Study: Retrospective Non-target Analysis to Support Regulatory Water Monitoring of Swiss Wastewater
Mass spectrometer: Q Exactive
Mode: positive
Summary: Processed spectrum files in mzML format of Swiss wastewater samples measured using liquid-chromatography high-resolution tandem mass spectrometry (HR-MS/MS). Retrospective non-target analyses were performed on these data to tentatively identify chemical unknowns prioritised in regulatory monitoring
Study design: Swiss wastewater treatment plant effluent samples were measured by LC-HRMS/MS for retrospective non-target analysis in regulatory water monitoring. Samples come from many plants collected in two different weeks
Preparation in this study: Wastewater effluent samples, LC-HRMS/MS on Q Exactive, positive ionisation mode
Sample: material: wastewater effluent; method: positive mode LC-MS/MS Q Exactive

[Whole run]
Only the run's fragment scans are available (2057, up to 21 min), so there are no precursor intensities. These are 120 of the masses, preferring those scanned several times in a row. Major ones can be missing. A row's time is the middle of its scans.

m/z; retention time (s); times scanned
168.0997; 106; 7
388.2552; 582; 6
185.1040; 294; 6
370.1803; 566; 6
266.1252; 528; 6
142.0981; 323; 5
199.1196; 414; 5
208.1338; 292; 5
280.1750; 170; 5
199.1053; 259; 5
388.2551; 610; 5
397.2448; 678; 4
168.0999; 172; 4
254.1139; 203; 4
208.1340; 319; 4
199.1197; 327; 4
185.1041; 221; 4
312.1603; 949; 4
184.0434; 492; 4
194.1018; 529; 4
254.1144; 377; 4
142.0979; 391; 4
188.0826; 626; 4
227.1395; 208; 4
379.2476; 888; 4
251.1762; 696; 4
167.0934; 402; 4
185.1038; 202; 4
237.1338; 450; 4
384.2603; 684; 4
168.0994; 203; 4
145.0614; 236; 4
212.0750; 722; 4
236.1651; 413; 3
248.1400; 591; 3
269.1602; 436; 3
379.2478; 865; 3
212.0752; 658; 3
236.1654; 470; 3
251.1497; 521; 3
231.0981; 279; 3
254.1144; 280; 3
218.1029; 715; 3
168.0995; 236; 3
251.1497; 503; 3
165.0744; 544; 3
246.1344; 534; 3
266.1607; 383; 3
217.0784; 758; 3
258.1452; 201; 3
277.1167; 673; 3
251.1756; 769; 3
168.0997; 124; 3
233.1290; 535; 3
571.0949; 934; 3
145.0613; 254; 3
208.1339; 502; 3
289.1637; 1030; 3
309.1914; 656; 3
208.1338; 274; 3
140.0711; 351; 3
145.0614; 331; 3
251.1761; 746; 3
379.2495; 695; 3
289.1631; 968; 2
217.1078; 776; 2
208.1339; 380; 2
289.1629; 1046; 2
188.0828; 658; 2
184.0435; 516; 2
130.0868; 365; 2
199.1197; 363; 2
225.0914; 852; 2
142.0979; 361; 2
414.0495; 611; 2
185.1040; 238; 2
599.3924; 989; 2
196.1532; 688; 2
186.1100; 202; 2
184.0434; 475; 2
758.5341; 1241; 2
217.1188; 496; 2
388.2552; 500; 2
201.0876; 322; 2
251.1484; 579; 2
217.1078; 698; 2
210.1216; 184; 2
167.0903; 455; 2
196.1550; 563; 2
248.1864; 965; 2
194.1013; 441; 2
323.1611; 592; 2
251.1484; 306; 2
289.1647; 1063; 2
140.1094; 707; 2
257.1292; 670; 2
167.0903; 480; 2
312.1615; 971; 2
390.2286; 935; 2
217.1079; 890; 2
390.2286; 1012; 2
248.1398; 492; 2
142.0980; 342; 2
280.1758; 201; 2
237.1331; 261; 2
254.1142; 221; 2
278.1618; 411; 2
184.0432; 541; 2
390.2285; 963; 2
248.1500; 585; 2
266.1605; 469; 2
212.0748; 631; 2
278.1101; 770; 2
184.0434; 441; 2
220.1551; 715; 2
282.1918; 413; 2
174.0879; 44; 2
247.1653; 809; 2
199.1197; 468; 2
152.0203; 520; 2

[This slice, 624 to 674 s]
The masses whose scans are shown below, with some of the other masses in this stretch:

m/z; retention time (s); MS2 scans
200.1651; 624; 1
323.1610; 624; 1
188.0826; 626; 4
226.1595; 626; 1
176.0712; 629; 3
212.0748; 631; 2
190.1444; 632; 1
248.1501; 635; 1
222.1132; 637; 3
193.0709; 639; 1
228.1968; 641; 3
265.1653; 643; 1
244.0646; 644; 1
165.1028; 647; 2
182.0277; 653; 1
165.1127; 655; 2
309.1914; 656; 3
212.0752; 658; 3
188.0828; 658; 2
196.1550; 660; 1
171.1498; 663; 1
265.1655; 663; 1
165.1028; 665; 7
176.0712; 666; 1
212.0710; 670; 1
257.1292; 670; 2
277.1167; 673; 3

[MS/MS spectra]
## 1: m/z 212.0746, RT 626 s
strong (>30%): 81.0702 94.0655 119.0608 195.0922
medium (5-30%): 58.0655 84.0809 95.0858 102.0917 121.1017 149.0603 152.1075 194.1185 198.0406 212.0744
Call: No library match. Formula: undetermined. Small ions: 152.1075 C9H14NO+, 121.1017 C9H13+, 95.0858 C7H11+, 94.0655 C6H8N+, 84.0809 C5H10N+, 81.0702 C6H9+, 58.0655 C3H8N+.

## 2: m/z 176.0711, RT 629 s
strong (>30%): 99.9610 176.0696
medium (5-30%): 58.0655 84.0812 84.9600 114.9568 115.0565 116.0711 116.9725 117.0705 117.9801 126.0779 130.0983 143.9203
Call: Ion formula probably C10H10NO2+. A better scan would help confirm this.

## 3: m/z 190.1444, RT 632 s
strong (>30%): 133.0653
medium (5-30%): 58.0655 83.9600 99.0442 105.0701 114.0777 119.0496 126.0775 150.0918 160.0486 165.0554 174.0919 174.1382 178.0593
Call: Ion formula C9H20NO3+; adduct and structure open. Much of the strong signal is not assigned to this ion.

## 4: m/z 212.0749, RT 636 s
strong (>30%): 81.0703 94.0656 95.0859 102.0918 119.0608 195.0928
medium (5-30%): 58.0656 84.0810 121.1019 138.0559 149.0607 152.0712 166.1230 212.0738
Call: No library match. Formula: undetermined. Small ions: 152.0712 C8H10NO2+, 138.0559 C7H8NO2+, 121.1019 C9H13+, 95.0859 C7H11+, 94.0656 C6H8N+, 84.0810 C5H10N+, 81.0703 C6H9+, 58.0656 C3H8N+. Commonly read as 84.0810 (lysine or pipecolate immonium), though other structures fit.

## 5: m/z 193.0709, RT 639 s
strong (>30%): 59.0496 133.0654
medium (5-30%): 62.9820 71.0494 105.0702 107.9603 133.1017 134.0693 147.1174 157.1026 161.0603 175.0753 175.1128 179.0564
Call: Likely formula C7H12O6 ([M+H]+, ion C7H13O6+).

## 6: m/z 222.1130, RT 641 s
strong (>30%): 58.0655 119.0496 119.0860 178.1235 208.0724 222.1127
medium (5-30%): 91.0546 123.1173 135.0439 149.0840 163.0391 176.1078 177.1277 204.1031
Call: Likely formula C12H15NO3 ([M+H]+, ion C12H16NO3+). Estimated probability 0.77.
Annotated peaks:
  222.1127 C12H16NO3+ (precursor)
  204.1031 C12H14NO2+ (loss of H2O)
  178.1235 C11H16NO+ (loss of CO2)
  176.1078 C11H14NO+ (loss of CH2O2)
  163.0391 C9H7O3+ (loss of C3H9N)
  149.0840 C9H11NO+•
  135.0439 C8H7O2+ (loss of C4H9NO)
  123.1173 C9H15+ (loss of C3HNO3)
  119.0860 C9H11+
  119.0496 C8H7O+
  91.0546 C7H7+
  58.0655 C3H8N+

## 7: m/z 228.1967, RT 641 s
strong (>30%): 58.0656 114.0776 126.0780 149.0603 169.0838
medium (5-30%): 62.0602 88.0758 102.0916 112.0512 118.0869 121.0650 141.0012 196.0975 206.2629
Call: Ion formula probably C13H26NO2+.

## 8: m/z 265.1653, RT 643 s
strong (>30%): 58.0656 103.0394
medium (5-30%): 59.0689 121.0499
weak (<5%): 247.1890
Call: Ion formula probably C12H25O6+. Estimated probability 0.55.
Annotated peaks:
  121.0499 C4H9O4+
  103.0394 C4H7O3+

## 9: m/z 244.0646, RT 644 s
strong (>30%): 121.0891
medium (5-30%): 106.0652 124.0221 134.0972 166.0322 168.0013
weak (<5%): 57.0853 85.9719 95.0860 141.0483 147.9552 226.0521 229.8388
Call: Level 4: C10H13NO4S | [M+H]+.
Annotated peaks:
  166.0322 C8H8NOS+ (loss of C2H6O3)
  134.0972 C9H12N+
  124.0221 C6H6NS+
  121.0891 C8H11N+•
  106.0652 C7H8N+
  95.0860 C7H11+

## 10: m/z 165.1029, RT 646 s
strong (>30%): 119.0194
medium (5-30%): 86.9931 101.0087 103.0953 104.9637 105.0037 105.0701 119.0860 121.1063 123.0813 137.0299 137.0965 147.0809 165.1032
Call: Ion formula probably C9H13N2O+. This spectrum alone may not be enough to confirm it. Much of the strong signal is not assigned to this ion.

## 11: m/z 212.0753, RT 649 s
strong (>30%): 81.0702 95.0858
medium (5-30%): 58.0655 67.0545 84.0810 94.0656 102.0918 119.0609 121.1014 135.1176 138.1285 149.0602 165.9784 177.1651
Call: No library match. Formula: undetermined. Small ions: 121.1014 C9H13+, 95.0858 C7H11+, 94.0656 C6H8N+, 84.0810 C5H10N+, 81.0702 C6H9+, 67.0545 C5H7+, 58.0655 C3H8N+.

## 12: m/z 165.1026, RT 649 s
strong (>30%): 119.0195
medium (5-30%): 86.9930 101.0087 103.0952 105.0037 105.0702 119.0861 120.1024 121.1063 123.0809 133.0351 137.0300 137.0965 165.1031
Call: Ion formula probably C9H13N2O+. This spectrum alone may not be enough to confirm it. Much of the strong signal is not assigned to this ion.

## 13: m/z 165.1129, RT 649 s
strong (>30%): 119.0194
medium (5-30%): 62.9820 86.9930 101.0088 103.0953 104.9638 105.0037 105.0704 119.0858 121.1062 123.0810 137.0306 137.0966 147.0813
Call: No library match. Formula: undetermined.

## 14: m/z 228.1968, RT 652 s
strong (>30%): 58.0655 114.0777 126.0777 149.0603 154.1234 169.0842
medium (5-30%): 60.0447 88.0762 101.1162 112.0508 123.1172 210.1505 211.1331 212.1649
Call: Ion formula probably C13H26NO2+.

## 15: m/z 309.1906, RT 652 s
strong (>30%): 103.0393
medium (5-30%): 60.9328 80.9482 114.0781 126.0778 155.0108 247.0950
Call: Likely formula C14H28O7 ([M+H]+, ion C14H29O7+). A better scan would help confirm this. Estimated probability 0.80.
Annotated peaks:
  103.0393 C4H7O3+
Possible structures for C14H28O7 [M+H]+ (probability):
  0.05 2-[2-[2-[2-(2-butoxyethoxy)ethoxy]ethoxy]ethoxy]acetic acid, CCCCOCCOCCOCCOCCOCC(=O)O
  0.04 CCCCOC(=O)COCCOCCOCCOCCO
  0.03 CC(C)(C)OC(=O)COCCOCCOCCOCCO
  0.88 not listed

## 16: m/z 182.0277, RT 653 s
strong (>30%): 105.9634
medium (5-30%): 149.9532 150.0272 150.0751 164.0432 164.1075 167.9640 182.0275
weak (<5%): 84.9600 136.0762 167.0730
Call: Reads as calcium adduct ion (CaC2H12N3O2S+). Estimated probability 0.58.

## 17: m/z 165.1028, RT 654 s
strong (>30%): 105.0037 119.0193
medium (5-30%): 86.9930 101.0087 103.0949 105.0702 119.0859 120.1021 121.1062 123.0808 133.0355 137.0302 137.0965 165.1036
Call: Ion formula probably C9H13N2O+. This spectrum alone may not be enough to confirm it. Much of the strong signal is not assigned to this ion.

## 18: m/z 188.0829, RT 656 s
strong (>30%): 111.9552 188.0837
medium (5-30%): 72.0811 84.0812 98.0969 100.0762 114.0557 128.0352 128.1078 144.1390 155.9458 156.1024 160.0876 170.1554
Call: Ion formula probably C10H10N3O+. A better scan would help confirm this. Much of the strong signal is not assigned to this ion.

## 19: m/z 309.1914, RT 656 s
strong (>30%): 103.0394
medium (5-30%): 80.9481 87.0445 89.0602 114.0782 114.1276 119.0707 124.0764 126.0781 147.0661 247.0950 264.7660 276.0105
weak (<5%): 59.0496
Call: Likely formula C14H28O7 ([M+H]+, ion C14H29O7+). Estimated probability 0.88.
Annotated peaks:
  147.0661 C6H11O4+
  119.0707 C5H11O3+
  103.0394 C4H7O3+
  89.0602 C4H9O2+
  87.0445 C4H7O2+
  59.0496 C3H7O+
Possible structures for C14H28O7 [M+H]+ (probability):
  0.07 2-[2-[2-[2-(2-butoxyethoxy)ethoxy]ethoxy]ethoxy]acetic acid, CCCCOCCOCCOCCOCCOCC(=O)O
  0.05 CCCCOC(=O)COCCOCCOCCOCCO
  0.04 CC(C)(C)OC(=O)COCCOCCOCCOCCO
  0.84 not listed

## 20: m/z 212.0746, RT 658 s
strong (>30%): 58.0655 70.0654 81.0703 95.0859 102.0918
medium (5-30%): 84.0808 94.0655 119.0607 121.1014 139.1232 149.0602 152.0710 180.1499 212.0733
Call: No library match. Formula candidates: C10H14NO2S+ 0.89. Top candidate: [M+H]+ of C10H13NO2S. Under C10H14NO2S+: fragment formulas: 152.0710 C8H10NO2+, 149.0602 C9H9O2+, 121.1014 C9H13+, 95.0859 C7H11+, 94.0655 C6H8N+, 84.0808 C5H10N+, 81.0703 C6H9+, 70.0654 C4H8N+, 58.0655 C3H8N+.

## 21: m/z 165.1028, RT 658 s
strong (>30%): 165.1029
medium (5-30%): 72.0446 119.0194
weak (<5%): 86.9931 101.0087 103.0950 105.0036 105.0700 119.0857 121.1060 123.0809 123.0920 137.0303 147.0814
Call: Ion formula C9H13N2O+; adduct and structure open. A better scan would help confirm this.

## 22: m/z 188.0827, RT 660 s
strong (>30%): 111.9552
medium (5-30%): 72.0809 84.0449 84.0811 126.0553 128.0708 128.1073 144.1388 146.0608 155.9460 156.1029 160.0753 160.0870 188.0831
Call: Ion formula C10H10N3O+; adduct and structure open. A better scan would help confirm this. Much of the strong signal is not assigned to this ion.

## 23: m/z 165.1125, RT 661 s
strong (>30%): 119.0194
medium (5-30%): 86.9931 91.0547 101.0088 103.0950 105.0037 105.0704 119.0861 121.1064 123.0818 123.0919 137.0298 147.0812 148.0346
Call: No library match. Formula: undetermined. Small ions: 123.0919 C7H11N2+.

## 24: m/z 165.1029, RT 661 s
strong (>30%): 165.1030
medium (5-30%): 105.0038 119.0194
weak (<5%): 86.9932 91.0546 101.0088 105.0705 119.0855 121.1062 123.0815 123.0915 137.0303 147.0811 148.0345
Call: Ion formula C9H13N2O+; adduct and structure open. A better scan would help confirm this.

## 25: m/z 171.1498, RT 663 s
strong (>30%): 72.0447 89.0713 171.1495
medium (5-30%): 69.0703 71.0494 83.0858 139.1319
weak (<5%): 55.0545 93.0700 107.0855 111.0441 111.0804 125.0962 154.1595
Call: [M+H]+ of C9H18N2O; best candidate, uncertain: 3-Cyclohexyl-1,1-dimethylurea, CN(C)C(=O)NC1CCCCC1. Estimated probability 0.63.
Annotated peaks:
  171.1495 C9H19N2O+ (precursor)
  125.0962 C8H13O+ (loss of CH6N2)
  111.0804 C7H11O+ (loss of C2H8N2)
  107.0855 C8H11+
  89.0713 C3H9N2O+ (loss of C6H10)
  83.0858 C6H11+ (loss of C3H8N2O)
  72.0447 C3H6NO+ (loss of C6H13N)
  71.0494 C4H7O+
  69.0703 C5H9+
  55.0545 C4H7+
Possible structures for C9H18N2O [M+H]+ (probability):
  0.63 3-Cyclohexyl-1,1-dimethylurea, CN(C)C(=O)NC1CCCCC1
  0.37 not listed

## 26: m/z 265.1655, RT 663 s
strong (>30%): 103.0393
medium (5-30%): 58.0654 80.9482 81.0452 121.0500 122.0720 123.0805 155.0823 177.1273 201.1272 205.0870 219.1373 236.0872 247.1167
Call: Likely formula C12H24O6 ([M+H]+, ion C12H25O6+). Estimated probability 0.70.
Annotated peaks:
  123.0805 C8H11O+
  121.0500 C4H9O4+
  103.0393 C4H7O3+
Possible structures for C12H24O6 [M+H]+ (probability):
  0.13 CCCCOCCOCCOCCOC(=O)CO (in silico)
  0.05 2-[2-[2-(2-butoxyethoxy)ethoxy]ethoxy]acetic acid, CCCCOCCOCCOCCOCC(=O)O
  0.04 butyl 2-[2-[2-(2-hydroxyethoxy)ethoxy]ethoxy]acetate, CCCCOC(=O)COCCOCCOCCO
  0.78 not listed

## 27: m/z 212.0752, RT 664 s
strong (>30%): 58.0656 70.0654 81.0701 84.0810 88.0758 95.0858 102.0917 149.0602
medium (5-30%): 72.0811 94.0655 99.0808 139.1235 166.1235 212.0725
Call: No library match. Formula: undetermined. Small ions: 99.0808 C6H11O+, 95.0858 C7H11+, 94.0655 C6H8N+, 88.0758 C4H10NO+, 84.0810 C5H10N+, 81.0701 C6H9+, 72.0811 C4H10N+, 70.0654 C4H8N+, 58.0656 C3H8N+. Commonly read as 84.0810 (lysine or pipecolate immonium), 70.0654 (proline immonium), though other structures fit.

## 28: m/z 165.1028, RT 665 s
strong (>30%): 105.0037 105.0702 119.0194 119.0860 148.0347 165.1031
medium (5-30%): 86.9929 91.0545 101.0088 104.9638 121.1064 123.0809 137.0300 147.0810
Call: Ion formula C9H13N2O+; adduct and structure open. A better scan would help confirm this.

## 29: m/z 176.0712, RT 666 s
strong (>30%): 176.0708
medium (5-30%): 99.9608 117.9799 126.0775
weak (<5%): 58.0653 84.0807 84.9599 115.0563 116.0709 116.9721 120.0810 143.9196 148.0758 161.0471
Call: Ion formula probably C10H10NO2+. This spectrum alone may not be enough to confirm it.

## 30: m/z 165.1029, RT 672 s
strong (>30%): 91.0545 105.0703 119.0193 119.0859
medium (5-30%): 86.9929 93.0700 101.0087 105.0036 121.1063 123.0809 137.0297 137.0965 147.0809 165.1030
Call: Ion formula C9H13N2O+; adduct and structure open.

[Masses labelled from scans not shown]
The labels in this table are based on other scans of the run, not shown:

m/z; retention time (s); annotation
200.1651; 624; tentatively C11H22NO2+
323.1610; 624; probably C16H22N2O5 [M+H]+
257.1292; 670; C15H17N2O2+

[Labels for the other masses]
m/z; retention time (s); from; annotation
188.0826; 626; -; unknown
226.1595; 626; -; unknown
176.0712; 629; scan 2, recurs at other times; tentatively C10H10NO2+ (perhaps background, or a peak's tail)
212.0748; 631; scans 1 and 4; unknown
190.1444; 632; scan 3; probably C9H20NO3+ (the spectrum may be mixed)
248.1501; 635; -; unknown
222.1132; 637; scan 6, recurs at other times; probably C12H15NO3 [M+H]+ (perhaps background, or a peak's tail)
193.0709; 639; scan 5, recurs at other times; probably C7H12O6 [M+H]+ (perhaps background, or a peak's tail)
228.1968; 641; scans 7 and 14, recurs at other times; tentatively C13H26NO2+ (perhaps background, or a peak's tail)
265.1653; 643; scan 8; tentatively C12H25O6+
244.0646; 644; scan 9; probably C10H13NO4S [M+H]+
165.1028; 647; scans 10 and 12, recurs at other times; tentatively C9H13N2O+ (the spectrum may be mixed) (perhaps background, or a peak's tail)
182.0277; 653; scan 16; probably a calcium adduct ion
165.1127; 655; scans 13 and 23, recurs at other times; unknown (perhaps background, or a peak's tail)
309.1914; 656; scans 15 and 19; probably C14H28O7 [M+H]+
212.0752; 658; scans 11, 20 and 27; unknown
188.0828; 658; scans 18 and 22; tentatively C10H10N3O+ (the spectrum may be mixed)
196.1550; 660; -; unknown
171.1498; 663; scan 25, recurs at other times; tentatively 3-Cyclohexyl-1,1-dimethylurea, C9H18N2O [M+H]+ (perhaps background, or a peak's tail)
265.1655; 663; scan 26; probably C12H24O6 [M+H]+
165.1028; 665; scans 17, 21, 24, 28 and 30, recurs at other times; tentatively C9H13N2O+ (the spectrum may be mixed) (perhaps background, or a peak's tail)
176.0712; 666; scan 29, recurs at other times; tentatively C10H10NO2+ (perhaps background, or a peak's tail)
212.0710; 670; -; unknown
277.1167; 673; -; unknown